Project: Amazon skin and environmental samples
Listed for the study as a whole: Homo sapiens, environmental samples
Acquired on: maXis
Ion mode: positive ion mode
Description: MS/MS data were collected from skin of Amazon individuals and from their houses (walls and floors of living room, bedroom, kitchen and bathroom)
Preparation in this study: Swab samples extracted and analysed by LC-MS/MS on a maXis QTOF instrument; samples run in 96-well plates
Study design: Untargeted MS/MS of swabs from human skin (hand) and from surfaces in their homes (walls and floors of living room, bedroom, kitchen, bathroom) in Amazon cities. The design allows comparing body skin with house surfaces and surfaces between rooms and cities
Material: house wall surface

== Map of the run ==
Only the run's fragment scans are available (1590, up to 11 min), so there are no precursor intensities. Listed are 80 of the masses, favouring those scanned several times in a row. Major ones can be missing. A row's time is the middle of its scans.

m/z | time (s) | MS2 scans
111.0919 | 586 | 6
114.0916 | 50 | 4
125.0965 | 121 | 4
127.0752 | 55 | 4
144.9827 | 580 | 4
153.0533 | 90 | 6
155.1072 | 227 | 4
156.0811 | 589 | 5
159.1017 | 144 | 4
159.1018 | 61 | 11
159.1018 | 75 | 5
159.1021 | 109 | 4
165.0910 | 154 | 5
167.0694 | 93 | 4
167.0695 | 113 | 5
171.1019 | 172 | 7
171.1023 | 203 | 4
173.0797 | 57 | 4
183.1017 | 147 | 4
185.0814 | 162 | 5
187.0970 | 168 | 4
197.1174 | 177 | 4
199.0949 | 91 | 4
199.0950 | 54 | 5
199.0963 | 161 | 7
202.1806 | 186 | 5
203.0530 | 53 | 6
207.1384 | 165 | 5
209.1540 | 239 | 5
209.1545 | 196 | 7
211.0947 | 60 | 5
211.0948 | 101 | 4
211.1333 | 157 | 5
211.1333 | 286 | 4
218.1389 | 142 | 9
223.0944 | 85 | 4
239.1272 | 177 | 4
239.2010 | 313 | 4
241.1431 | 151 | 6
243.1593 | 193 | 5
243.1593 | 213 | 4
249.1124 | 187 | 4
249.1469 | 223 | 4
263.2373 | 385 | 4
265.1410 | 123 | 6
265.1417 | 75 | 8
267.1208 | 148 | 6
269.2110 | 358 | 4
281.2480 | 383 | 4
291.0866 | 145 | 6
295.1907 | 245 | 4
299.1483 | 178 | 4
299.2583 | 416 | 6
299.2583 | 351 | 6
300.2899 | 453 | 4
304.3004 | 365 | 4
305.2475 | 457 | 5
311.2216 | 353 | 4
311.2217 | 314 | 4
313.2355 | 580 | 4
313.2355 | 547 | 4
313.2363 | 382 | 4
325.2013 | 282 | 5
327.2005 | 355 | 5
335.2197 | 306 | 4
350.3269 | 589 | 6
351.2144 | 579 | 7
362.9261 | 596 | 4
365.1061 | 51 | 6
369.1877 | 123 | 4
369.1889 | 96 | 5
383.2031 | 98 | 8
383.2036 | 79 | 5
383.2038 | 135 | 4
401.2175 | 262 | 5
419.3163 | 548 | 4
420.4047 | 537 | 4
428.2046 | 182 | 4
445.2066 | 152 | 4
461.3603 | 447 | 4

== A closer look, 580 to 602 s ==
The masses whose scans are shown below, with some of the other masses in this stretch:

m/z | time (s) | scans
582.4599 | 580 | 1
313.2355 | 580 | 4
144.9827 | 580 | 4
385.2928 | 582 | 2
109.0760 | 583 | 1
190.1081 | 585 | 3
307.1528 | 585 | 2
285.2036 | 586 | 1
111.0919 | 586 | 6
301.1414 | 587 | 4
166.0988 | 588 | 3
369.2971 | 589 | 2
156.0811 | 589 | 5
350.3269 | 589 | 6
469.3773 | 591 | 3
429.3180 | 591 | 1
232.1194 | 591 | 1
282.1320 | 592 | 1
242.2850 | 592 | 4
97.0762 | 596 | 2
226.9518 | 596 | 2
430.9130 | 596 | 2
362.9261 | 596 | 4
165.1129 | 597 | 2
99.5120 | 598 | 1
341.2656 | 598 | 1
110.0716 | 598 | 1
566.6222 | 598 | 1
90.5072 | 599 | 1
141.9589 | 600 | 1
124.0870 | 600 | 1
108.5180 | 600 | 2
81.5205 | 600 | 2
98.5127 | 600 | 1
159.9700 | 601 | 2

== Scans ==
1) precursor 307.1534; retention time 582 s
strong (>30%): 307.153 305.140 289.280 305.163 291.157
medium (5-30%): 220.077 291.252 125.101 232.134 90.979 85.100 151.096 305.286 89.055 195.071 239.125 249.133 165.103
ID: Best ion formula, uncertain: C15H24NaO5+. This scan alone may not settle the call. Much of the strong signal is not assigned to this ion.

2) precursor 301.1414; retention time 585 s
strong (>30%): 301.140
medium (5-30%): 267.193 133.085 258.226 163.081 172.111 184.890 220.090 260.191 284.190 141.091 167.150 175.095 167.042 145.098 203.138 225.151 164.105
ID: Best ion formula, uncertain: C16H22NaO4+. This scan alone may not settle the call.

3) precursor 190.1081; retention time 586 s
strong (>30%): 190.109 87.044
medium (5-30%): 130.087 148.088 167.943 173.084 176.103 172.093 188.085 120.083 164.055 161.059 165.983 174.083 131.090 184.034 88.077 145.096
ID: Losses from the precursor: C2H4O2 to 130.087. Ranked ion formulas (unconfirmed): C8H16NO4+ 0.50. The first would be C8H15NO4 as [M+H]+. Under C8H16NO4+: assigned ions: 130.087 C6H12NO2+, 88.077 C4H10NO+, 87.044 C4H7O2+.

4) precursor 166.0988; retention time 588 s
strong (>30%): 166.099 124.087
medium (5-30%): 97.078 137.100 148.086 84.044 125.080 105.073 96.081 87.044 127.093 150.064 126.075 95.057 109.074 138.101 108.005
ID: Best ion formula, uncertain: C8H12N3O+. This scan alone may not settle the call.

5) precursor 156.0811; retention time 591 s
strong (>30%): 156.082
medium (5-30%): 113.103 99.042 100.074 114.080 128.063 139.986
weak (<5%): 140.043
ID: Best ion formula, uncertain: C11H10N+. This scan alone may not settle the call.

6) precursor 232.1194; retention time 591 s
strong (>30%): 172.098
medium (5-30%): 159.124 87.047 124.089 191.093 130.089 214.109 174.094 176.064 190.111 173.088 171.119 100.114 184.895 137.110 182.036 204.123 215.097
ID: Best ion formula, uncertain: C10H18NO5+. This scan alone may not settle the call.

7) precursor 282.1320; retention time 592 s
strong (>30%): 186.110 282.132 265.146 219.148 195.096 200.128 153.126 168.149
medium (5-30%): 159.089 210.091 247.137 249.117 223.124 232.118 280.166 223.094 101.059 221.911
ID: Best ion formula, uncertain: C12H21NNaO5+.

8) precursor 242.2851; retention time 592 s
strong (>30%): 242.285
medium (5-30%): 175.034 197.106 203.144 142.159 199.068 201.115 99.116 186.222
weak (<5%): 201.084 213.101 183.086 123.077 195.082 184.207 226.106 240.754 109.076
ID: Best ion formula, uncertain: C16H36N+.

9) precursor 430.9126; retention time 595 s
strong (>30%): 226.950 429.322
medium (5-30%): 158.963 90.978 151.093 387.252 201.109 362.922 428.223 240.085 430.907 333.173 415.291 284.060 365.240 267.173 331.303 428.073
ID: Likely salt cluster ion. This scan alone may not settle the call. (p = 0.74)

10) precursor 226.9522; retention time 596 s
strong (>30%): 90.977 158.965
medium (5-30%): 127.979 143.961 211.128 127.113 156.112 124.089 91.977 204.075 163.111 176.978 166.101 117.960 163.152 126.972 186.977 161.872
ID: Likely salt cluster ion. This scan alone may not settle the call. (p = 0.95)

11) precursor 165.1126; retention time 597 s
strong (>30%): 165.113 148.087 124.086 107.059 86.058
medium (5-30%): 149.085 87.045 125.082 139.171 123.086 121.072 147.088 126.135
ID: Ion formula C8H13N4+; adduct and structure open. (p = 1.00).
Peaks:
  165.113 C8H13N4+ precursor
  148.087 C8H10N3+
  125.082 C5H9N4+
  124.086 C6H10N3+
  107.059 C6H7N2+

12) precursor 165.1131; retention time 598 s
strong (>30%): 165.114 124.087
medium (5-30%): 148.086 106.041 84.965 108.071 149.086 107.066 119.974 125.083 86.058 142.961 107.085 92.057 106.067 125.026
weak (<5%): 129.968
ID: Ion formula C8H13N4+; adduct and structure open. This scan alone may not settle the call.

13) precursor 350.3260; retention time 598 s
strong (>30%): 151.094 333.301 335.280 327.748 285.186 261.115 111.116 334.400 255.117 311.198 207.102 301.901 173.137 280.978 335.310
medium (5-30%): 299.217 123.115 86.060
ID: Best ion formula, uncertain: C19H44NO4+. This spectrum alone may not be enough to confirm it. Much of the strong signal is not assigned to this ion.

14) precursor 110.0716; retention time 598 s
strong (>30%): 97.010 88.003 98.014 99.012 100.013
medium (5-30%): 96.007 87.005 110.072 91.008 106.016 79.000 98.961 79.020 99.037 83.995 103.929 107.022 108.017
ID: Best ion formula, uncertain: C5H8N3+. This scan alone may not settle the call. Much of the strong signal is not assigned to this ion.

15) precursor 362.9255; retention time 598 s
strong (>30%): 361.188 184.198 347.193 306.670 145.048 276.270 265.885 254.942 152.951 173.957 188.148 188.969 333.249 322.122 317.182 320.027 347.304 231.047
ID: Likely salt cluster ion. This scan alone may not settle the call. (p = 0.52)

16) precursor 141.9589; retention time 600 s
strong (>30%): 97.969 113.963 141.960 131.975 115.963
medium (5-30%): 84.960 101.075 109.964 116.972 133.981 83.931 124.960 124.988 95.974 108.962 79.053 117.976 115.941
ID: Best ion formula, uncertain: C4NO3S+. Another ion of the same compound would help confirm this. Much of the strong signal is not assigned to this ion.

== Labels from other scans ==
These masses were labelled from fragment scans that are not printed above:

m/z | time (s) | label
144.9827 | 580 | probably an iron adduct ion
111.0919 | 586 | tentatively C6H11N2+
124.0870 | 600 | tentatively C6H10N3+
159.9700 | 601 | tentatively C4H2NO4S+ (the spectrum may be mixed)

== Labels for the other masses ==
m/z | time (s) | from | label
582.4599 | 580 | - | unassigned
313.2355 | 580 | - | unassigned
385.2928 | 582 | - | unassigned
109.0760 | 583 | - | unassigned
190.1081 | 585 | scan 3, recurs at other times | unassigned (perhaps background, or a peak's tail)
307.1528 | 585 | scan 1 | tentatively C15H24NaO5+ (the spectrum may be mixed)
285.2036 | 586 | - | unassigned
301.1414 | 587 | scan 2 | tentatively C16H22NaO4+
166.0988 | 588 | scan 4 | tentatively C8H12N3O+
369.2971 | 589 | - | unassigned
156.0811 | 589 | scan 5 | tentatively C11H10N+
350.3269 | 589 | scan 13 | tentatively C19H44NO4+ (the spectrum may be mixed)
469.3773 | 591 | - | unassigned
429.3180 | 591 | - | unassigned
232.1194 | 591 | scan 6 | tentatively C10H18NO5+
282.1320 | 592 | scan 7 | tentatively C12H21NNaO5+
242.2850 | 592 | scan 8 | tentatively C16H36N+
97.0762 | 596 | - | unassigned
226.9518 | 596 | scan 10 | probably a salt cluster ion
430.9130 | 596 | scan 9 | probably a salt cluster ion
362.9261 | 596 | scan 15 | probably a salt cluster ion
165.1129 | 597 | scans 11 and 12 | C8H13N4+
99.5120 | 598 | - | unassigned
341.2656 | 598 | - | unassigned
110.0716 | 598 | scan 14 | tentatively C5H8N3+ (the spectrum may be mixed)
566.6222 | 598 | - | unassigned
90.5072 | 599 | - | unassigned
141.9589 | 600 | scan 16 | tentatively C4NO3S+ (the spectrum may be mixed)
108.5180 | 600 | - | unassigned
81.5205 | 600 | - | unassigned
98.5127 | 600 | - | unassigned